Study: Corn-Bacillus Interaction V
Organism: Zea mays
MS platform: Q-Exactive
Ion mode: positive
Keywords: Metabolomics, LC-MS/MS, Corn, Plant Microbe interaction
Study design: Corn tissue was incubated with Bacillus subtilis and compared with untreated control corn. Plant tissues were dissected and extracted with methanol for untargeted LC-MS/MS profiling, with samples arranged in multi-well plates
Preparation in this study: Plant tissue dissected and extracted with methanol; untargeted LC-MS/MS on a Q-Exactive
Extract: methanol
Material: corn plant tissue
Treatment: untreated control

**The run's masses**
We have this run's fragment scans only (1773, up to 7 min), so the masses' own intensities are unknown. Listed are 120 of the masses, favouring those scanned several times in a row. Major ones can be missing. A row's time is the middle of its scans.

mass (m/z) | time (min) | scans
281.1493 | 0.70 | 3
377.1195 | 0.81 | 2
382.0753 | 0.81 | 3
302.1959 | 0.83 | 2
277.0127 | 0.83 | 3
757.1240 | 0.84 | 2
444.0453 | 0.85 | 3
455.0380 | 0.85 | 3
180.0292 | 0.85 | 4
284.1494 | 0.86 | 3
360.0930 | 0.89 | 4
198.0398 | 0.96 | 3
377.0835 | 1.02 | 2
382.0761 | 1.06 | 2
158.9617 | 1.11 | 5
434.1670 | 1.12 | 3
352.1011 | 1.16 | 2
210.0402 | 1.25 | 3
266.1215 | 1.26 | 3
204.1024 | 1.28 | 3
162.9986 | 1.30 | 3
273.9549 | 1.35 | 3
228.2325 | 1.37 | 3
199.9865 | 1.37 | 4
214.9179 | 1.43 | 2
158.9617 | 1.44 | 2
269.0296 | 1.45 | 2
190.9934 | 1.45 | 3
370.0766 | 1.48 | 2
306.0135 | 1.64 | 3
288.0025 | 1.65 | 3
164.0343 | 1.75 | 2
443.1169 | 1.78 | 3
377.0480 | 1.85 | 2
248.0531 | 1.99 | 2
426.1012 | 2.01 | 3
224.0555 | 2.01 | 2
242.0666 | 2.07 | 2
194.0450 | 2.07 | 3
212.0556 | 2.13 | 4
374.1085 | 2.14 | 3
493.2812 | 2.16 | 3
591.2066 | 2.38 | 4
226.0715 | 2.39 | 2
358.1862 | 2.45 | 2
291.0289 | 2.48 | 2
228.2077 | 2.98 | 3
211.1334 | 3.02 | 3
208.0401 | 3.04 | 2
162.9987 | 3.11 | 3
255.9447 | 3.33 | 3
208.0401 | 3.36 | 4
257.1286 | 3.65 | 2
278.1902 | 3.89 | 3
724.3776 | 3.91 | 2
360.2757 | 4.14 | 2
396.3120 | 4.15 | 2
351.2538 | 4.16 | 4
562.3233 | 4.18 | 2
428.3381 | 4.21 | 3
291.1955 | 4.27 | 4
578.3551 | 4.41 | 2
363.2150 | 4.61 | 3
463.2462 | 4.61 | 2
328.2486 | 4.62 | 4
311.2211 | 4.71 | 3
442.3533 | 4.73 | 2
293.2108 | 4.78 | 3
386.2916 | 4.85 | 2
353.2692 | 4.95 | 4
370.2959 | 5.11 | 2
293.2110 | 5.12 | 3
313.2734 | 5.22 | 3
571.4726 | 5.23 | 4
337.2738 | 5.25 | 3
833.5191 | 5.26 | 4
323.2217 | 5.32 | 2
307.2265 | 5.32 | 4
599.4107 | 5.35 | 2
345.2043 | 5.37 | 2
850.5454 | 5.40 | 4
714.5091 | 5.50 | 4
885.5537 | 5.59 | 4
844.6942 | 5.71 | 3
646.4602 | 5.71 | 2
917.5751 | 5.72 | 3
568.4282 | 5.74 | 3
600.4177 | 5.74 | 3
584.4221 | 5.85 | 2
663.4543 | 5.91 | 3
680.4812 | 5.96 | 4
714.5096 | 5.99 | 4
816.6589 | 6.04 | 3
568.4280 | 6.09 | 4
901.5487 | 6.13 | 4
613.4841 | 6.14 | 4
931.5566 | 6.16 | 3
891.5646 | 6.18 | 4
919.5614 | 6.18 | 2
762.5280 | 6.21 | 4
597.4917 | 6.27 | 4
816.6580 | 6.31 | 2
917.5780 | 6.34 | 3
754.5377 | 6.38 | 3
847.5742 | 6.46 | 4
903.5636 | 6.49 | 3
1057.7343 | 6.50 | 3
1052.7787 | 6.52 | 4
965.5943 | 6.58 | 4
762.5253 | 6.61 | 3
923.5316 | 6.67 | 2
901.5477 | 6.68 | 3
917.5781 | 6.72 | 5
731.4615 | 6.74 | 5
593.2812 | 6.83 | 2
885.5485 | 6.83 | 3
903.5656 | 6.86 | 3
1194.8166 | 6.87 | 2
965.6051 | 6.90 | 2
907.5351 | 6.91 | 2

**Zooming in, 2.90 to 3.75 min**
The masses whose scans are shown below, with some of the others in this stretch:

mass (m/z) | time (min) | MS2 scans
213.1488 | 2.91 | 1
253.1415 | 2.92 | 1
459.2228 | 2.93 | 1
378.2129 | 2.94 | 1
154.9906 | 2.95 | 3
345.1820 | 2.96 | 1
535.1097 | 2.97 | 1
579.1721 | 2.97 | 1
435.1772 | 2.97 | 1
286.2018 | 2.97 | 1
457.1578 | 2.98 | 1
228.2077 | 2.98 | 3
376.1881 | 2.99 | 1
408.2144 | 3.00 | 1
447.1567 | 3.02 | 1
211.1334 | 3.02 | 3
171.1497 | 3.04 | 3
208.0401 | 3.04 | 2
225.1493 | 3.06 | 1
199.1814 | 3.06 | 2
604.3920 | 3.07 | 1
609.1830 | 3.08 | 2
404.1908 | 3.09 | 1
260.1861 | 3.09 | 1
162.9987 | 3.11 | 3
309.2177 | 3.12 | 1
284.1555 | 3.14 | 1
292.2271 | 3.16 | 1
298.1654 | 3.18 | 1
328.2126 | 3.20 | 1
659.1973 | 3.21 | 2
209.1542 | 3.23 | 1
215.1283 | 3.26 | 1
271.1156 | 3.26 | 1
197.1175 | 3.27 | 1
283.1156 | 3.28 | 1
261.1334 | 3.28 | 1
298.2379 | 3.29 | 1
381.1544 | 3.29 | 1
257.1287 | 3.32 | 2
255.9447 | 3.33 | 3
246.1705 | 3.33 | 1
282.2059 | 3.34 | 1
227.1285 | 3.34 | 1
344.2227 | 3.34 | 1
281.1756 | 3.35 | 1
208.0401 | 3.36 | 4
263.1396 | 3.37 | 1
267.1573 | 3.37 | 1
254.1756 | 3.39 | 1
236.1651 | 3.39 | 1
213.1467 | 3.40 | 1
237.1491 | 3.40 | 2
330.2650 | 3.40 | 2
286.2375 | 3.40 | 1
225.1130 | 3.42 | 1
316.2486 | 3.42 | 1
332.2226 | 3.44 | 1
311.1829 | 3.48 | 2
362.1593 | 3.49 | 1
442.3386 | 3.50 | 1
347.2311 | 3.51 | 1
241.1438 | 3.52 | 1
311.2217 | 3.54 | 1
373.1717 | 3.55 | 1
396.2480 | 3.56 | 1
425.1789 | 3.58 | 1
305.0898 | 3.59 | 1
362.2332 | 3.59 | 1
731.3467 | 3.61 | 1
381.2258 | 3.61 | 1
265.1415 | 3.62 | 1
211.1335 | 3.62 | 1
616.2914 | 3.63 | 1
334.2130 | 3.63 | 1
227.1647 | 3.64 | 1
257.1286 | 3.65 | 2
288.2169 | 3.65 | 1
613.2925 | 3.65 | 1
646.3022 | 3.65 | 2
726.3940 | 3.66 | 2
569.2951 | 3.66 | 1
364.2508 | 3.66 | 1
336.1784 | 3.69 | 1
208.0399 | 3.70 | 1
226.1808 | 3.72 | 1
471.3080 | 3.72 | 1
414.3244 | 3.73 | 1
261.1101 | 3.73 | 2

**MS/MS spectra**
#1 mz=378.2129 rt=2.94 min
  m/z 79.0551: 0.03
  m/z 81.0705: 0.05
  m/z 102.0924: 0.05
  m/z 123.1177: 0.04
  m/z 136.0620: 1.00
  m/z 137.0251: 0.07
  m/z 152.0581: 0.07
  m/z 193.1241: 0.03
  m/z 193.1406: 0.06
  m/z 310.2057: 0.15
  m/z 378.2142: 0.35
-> Best ion formula, uncertain: C18H28N5O4+.
Candidates for C18H27N5O4 [M+H]+, with the chance of each:
- COC(=O)CCCCCCCC1OC(n2cnc3c(N)ncnc32)CC1O (in silico): 13%
- other: 87%

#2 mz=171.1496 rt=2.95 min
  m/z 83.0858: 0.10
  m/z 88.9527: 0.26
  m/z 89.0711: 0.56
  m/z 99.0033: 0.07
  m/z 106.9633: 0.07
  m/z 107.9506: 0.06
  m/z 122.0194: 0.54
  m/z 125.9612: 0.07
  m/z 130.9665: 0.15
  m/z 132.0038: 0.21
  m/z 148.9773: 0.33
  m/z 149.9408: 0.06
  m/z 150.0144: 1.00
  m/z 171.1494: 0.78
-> Best ion formula, uncertain: C9H19N2O+. The call may need more than this one scan. Some main peaks are unassigned, so the spectrum may be mixed.

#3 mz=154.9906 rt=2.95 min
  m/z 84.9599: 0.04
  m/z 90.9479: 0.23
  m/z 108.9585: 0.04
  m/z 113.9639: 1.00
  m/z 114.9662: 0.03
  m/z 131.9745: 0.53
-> Reads as inorganic or metal-containing ion.

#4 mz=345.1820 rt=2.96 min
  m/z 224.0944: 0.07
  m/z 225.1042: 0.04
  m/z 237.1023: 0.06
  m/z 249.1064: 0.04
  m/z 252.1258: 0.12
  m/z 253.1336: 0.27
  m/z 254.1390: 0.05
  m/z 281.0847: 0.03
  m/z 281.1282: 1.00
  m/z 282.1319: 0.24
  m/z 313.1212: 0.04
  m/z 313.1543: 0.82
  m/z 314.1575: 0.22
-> Precursor loses CH4O to 313.1543. Likely formula C19H24N2O4 ([M+H]+, ion C19H25N2O4+).

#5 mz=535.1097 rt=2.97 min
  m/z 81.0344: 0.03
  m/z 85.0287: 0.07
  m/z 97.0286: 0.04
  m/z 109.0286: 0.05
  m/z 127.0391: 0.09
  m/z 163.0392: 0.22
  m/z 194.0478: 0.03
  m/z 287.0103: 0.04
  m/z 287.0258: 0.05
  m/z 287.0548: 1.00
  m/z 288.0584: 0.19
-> Tentatively UNII-Y21Y84KXUM, O=C(O)CC(=O)OCC1OC(Oc2c(-c3ccc(O)cc3)oc3cc(O)cc(O)c3c2=O)C(O)C(O)C1O or a related isomer (C24H22O14, [M+H]+). Likely class: Flavonoids.

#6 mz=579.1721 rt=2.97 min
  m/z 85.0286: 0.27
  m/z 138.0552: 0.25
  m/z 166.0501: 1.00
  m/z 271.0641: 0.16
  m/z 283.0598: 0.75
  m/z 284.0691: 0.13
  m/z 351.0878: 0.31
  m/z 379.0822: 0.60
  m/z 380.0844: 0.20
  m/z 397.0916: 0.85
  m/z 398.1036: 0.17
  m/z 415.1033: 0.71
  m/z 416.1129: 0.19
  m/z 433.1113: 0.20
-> Ion formula C27H31O14+; adduct and structure open.

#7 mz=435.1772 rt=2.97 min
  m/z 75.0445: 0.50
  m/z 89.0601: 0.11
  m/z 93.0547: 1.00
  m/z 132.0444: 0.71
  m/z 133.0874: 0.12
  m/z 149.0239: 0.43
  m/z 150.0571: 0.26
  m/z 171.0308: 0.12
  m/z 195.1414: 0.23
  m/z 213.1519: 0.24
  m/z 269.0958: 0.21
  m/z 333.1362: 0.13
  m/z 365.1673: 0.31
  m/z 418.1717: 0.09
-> Likely formula C21H26N2O8 ([M+H]+, ion C21H27N2O8+). Likely class: Benzene and substituted derivatives. A better scan would help confirm this.
Candidates for C21H26N2O8 [M+H]+, with the chance of each:
- O=C(Nc1ccc(Cc2ccc(NC(=O)OCC(O)CO)cc2)cc1)OCC(O)CO (in silico): 15%
- other: 85%

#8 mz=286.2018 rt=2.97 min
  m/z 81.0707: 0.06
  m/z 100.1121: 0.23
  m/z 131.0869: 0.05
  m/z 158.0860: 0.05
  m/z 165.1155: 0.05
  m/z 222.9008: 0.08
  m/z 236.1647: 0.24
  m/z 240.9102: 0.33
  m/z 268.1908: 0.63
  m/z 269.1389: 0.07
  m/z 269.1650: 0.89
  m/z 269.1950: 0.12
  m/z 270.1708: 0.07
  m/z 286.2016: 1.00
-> Precursor loses H2O to 268.1908. Ion formula C15H28NO4+; adduct and structure open.

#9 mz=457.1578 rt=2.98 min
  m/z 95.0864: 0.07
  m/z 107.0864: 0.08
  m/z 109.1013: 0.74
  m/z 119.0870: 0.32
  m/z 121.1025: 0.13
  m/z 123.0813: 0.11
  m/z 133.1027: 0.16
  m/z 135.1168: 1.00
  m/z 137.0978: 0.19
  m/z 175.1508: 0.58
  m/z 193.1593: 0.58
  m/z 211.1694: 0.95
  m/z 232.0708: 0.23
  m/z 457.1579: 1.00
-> Appears at about the same time as scan 7, and the two masses fit one molecule, C21H26N2O8, as [M+H]+ there and [M+Na]+ here. That would make the ion C21H26N2NaO8+.

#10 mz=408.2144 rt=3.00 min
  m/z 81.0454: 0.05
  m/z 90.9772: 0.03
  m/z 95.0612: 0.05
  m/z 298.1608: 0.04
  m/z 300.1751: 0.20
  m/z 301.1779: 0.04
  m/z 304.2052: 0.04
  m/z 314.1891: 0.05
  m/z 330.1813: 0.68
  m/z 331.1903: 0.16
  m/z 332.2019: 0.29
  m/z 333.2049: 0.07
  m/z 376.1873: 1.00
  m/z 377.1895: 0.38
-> Precursor loses CH4O to 376.1873. By mass alone: 81.0454 C4H5N2+.

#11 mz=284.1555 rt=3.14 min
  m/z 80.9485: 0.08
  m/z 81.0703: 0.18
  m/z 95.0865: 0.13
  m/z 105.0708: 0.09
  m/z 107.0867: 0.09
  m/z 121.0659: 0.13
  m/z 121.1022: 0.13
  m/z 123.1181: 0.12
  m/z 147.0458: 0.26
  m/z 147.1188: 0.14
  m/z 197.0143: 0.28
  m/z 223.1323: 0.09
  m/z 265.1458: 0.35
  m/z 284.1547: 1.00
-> By mass alone: 81.0703 C6H9+.

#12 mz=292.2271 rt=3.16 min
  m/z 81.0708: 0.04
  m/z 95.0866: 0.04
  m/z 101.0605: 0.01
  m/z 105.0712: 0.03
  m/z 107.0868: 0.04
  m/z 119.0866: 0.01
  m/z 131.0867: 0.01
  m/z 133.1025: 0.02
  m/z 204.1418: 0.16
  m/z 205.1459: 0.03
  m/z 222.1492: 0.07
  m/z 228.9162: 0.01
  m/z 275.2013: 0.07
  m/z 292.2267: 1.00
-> Precursor loses NH3 to 275.2013. Likely formula C18H29NO2 ([M+H]+, ion C18H30NO2+).

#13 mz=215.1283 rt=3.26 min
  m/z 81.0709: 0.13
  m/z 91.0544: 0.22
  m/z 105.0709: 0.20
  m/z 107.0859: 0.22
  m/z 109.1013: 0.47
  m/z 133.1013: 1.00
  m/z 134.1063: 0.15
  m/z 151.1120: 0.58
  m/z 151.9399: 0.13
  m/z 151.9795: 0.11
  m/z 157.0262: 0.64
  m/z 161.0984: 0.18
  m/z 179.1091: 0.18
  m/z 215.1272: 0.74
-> Precursor loses CH2O2 + H2O to 151.1120. Best ion formula, uncertain: C11H19O4+. A better scan would help confirm this.

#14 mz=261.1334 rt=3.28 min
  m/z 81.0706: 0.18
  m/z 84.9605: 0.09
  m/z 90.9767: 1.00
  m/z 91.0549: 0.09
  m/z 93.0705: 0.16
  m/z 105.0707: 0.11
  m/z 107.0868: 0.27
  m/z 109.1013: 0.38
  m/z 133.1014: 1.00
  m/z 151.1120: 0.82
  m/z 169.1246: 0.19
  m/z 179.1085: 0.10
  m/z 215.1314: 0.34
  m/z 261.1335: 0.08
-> Ion formula C12H21O6+; adduct and structure open. This ion alone may not settle the call.

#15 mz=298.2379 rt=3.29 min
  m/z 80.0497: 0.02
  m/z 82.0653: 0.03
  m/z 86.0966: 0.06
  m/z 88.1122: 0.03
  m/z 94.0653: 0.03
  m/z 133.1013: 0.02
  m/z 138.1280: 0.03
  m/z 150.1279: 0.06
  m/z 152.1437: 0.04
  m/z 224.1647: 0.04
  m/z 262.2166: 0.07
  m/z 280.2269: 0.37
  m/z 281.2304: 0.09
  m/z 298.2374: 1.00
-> Likely formula C17H31NO3 ([M+H]+, ion C17H32NO3+).

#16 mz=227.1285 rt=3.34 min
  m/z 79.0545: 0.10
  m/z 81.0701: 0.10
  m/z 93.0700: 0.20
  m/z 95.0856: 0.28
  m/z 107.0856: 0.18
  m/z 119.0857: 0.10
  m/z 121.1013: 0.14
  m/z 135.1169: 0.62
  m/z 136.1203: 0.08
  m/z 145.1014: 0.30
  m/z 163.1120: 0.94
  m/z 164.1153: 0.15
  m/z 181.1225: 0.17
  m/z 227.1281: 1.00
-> Fragment formulas: 163.1120 C11H15O+, 145.1014 C11H13+, 135.1169 C10H15+, 119.0857 C9H11+, 107.0856 C8H11+, 95.0856 C7H11+. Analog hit: Piliformic-acid | CCCCCC=C(C(=O)O)C(C)C(=O)O | [M+H]+ | delta +12.0000 | +C. (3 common, 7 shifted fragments) So [M+H]+ of C12H18O4. The formula is firmer than the structure.

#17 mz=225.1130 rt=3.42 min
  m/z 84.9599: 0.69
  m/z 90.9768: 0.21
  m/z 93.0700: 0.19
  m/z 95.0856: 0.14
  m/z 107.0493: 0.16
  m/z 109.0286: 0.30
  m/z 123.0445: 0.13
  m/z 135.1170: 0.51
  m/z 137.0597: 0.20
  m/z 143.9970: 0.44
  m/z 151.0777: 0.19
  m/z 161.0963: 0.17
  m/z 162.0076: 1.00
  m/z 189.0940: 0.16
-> Precursor loses CH2O2 + H2O to 161.0963, C5H8O4 to 93.0700. Best ion formula, uncertain: C12H17O4+. The call may need more than this one scan.

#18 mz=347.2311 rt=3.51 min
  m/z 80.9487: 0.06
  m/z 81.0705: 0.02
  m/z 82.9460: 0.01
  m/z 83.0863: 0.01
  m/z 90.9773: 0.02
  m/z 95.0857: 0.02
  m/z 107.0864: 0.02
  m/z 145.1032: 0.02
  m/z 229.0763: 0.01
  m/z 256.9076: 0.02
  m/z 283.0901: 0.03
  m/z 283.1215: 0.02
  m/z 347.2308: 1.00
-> By mass alone: 107.0864 C8H11+, 95.0857 C7H11+, 83.0863 C6H11+, 81.0705 C6H9+.

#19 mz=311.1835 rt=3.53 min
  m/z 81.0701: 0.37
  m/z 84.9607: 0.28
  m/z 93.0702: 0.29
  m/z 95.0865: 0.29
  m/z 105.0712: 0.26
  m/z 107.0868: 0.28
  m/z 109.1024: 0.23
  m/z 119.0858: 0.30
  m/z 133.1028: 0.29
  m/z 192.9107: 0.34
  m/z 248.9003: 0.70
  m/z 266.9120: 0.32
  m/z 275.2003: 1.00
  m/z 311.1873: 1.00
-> By mass alone: 119.0858 C9H11+, 95.0865 C7H11+, 93.0702 C7H9+, 81.0701 C6H9+.

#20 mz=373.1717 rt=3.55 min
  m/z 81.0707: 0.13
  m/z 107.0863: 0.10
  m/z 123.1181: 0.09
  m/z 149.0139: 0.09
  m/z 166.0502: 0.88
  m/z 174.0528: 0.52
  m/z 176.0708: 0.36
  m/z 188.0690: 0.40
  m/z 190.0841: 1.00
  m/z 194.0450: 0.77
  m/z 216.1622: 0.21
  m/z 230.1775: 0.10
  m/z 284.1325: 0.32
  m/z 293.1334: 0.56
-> By mass alone: 107.0863 C8H11+, 81.0707 C6H9+. Candidate ion formulas, none certain: C15H25N4O7+ 0.09.

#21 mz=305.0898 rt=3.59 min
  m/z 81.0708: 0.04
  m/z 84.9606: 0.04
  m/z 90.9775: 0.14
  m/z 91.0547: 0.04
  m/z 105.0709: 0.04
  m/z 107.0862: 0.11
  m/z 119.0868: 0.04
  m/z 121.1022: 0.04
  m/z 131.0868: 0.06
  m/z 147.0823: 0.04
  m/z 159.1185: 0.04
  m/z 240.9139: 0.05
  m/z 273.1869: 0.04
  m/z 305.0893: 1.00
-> Best ion formula, uncertain: C16H14N2NaO3+.

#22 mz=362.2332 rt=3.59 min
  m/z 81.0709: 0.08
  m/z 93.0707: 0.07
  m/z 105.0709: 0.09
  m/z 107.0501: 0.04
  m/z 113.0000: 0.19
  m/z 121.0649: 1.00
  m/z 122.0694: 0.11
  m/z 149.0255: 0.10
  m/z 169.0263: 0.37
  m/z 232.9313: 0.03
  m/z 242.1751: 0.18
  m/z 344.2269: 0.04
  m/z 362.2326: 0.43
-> Assigned ions: 242.1751 C13H24NO3+, 121.0649 C8H9O+, 105.0709 C8H9+, 81.0709 C6H9+. Likely formula C21H31NO4 ([M+H]+, ion C21H32NO4+).

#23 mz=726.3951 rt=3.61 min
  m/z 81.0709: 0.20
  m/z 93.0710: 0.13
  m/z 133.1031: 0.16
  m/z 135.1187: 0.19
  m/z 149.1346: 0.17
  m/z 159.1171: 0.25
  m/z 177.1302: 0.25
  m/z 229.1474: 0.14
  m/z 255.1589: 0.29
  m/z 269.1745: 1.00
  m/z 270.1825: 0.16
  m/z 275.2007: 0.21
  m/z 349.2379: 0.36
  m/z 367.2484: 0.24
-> Best ion formula, uncertain: C33H60NO16+.

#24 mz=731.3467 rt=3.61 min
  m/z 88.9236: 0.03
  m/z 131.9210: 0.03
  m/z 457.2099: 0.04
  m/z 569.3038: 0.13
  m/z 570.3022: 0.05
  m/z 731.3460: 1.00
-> Best ion formula, uncertain: C33H56NaO16+. This ion alone may not settle the call.

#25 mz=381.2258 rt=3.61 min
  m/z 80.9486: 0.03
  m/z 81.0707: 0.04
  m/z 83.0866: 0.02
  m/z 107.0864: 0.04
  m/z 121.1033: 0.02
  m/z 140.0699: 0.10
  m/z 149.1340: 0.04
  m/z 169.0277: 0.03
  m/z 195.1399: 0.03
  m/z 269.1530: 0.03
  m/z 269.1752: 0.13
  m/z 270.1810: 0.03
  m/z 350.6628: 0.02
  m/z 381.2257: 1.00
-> Best ion formula, uncertain: C21H33O6+. A better scan would help confirm this.

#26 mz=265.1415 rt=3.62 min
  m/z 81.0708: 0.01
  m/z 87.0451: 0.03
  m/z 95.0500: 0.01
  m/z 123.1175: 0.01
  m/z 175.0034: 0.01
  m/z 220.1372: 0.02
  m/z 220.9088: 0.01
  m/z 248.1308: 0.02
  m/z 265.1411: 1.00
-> Likely formula C13H22O4 ([M+Na]+, ion C13H22NaO4+). This ion alone may not settle the call.

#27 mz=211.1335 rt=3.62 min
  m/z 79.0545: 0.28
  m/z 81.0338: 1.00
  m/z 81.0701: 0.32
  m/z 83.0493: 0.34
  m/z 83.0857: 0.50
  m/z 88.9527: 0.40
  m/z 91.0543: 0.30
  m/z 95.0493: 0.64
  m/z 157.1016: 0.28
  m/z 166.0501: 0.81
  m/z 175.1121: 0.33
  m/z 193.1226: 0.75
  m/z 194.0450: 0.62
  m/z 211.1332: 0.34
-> Precursor loses H2O to 193.1226, 2 H2O to 175.1121, 3 H2O to 157.1016. [M+H]+ of C12H18O3; best candidate, uncertain: 2-furan-octanoic acid, O=C(O)CCCCCCCc1ccco1.
Candidates for C12H18O3 [M+H]+, with the chance of each:
- 2-furan-octanoic acid, O=C(O)CCCCCCCc1ccco1: 52%
- other: 48%

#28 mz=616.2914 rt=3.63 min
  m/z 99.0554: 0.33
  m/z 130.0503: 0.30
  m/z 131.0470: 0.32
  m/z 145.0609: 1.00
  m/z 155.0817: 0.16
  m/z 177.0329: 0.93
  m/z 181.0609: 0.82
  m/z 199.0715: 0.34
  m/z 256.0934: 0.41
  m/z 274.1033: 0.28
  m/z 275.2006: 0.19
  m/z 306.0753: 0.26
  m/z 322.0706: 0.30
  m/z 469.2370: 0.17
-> By mass alone: 145.0609 C5H9N2O3+, 130.0503 C5H8NO3+, 99.0554 C4H7N2O+.

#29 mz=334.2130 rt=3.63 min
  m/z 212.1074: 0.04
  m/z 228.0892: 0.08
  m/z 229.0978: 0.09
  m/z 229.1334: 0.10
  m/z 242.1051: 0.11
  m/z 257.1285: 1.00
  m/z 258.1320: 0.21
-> Peaks explained: 257.1285 C15H17N2O2+, 229.1334 C14H17N2O+. Best ion formula, uncertain: C18H28N3O3+.

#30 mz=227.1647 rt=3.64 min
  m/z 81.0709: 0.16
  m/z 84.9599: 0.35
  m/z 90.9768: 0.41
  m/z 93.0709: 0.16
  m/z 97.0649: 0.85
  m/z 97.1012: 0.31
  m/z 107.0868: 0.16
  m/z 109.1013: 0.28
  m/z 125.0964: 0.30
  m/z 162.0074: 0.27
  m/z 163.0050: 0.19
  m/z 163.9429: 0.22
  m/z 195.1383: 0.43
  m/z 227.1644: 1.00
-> Precursor loses CH4O to 195.1383. Best ion formula, uncertain: C13H23O3+. A better scan would help confirm this.
Candidates for C13H22O3 [M+H]+, with the chance of each:
- Methyl dihydrojasmonate, CCCCCC1C(=O)CCC1CC(=O)OC: 12%
- other: 88%

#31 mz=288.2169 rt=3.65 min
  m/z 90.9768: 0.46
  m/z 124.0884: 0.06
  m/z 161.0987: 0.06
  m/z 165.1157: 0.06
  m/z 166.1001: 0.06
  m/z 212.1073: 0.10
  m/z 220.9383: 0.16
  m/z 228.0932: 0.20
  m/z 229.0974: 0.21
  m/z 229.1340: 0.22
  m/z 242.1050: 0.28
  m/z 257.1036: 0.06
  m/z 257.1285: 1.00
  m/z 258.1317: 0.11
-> Best ion formula, uncertain: C15H30NO4+. The call may need more than this one scan. Some main peaks are unassigned, so the spectrum may be mixed.

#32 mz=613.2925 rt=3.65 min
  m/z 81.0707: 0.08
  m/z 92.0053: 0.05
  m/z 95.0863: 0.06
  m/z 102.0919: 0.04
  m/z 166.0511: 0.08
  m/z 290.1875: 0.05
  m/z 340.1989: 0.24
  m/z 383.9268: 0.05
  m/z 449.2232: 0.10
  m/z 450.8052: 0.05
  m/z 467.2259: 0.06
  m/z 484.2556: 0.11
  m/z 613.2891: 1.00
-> By mass alone: 102.0919 C5H12NO+, 95.0863 C7H11+, 81.0707 C6H9+.

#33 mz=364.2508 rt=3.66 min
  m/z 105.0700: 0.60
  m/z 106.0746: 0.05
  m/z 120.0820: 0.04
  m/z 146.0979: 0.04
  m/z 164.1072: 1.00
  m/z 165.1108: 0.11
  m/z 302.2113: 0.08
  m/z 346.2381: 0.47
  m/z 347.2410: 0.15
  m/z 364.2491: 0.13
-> Best ion formula, uncertain: C21H34NO4+.

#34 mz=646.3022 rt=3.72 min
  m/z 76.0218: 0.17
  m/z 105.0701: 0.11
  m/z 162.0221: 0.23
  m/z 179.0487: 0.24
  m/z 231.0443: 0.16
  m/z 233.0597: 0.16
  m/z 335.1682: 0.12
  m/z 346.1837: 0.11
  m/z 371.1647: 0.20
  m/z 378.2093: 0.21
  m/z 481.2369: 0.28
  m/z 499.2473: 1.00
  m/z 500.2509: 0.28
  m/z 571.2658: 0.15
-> By mass alone: 105.0701 C8H9+.

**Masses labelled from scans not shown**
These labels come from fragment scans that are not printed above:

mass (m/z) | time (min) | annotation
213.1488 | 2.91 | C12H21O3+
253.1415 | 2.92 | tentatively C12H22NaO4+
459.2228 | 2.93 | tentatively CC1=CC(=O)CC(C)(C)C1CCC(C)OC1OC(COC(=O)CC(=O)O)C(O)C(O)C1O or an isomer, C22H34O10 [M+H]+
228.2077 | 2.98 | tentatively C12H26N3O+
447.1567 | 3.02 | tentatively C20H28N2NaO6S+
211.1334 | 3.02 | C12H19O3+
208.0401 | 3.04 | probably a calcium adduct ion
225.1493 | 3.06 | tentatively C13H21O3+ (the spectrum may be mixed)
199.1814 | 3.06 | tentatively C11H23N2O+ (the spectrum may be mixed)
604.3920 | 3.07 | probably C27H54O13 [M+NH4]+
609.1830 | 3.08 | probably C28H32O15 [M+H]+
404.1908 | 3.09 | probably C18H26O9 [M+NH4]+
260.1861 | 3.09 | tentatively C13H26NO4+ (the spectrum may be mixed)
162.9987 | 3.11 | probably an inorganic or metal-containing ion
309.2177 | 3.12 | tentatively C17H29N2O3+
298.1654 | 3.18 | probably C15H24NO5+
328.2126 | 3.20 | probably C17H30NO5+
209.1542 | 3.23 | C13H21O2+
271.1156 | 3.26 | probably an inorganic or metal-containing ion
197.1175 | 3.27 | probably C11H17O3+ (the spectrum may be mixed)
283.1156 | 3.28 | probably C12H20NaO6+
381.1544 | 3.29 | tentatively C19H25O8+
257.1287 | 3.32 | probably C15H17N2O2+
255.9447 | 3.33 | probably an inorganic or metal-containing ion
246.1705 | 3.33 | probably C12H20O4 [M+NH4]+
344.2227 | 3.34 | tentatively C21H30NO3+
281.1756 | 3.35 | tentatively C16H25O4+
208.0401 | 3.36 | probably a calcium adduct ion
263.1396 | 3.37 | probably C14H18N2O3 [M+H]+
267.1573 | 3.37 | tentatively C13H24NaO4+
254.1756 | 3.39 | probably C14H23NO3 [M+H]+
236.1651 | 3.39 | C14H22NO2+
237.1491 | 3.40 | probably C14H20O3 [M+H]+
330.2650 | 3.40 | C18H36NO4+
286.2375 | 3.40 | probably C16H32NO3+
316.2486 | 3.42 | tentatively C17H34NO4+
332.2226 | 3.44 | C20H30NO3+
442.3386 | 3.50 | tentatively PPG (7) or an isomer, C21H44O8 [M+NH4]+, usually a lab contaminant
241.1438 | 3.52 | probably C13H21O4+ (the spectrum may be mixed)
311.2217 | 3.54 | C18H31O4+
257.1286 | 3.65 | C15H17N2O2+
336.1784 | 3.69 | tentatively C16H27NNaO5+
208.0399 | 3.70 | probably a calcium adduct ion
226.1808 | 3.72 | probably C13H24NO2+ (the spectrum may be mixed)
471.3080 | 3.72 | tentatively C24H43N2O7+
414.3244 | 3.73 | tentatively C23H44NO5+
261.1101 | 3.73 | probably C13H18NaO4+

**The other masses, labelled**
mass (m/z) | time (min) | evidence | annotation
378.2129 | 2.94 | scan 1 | tentatively C18H28N5O4+
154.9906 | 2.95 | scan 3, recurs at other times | probably an inorganic or metal-containing ion (perhaps background, or a peak's tail)
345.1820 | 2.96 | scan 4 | probably C19H24N2O4 [M+H]+
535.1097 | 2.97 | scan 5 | tentatively UNII-Y21Y84KXUM or an isomer, C24H22O14 [M+H]+
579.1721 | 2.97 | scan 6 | C27H31O14+
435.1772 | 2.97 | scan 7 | probably C21H26N2O8 [M+H]+
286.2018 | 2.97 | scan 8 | probably C15H28NO4+
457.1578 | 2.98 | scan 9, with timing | probably [M+Na]+ of the molecule that gives 435.1772 (C21H26N2O8)
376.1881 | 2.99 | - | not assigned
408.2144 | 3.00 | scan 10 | not assigned
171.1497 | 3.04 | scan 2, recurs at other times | tentatively C9H19N2O+ (the spectrum may be mixed) (perhaps background, or a peak's tail)
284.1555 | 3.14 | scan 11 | not assigned
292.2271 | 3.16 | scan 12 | probably C18H29NO2 [M+H]+
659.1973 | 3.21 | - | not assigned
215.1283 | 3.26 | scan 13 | tentatively C11H19O4+
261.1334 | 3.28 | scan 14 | probably C12H21O6+
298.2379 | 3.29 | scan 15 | probably C17H31NO3 [M+H]+
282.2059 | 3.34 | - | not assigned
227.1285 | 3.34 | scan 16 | probably C12H18O4 [M+H]+
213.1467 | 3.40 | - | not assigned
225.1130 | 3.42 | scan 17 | tentatively C12H17O4+
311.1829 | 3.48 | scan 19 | not assigned
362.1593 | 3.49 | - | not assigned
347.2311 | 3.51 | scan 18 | not assigned
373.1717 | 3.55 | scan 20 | not assigned
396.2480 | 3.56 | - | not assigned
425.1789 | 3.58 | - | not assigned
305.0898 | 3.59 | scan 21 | tentatively C16H14N2NaO3+
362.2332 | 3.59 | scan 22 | probably C21H31NO4 [M+H]+
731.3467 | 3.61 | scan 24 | tentatively C33H56NaO16+
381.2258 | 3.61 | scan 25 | tentatively C21H33O6+
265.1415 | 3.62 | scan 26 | probably C13H22O4 [M+Na]+
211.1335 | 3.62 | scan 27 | tentatively 2-furan-octanoic acid, C12H18O3 [M+H]+
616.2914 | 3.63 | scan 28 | not assigned
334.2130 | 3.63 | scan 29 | tentatively C18H28N3O3+
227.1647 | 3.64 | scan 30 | tentatively C13H23O3+
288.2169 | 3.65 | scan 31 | tentatively C15H30NO4+ (the spectrum may be mixed)
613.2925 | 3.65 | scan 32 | not assigned
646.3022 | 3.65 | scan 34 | not assigned
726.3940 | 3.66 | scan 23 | tentatively C33H60NO16+
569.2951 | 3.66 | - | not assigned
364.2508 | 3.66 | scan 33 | tentatively C21H34NO4+

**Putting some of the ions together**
- At 2.97 min, 2 masses probably come from one molecule, C21H26N2O8: 435.1772 [M+H]+ and 457.1578 [M+Na]+.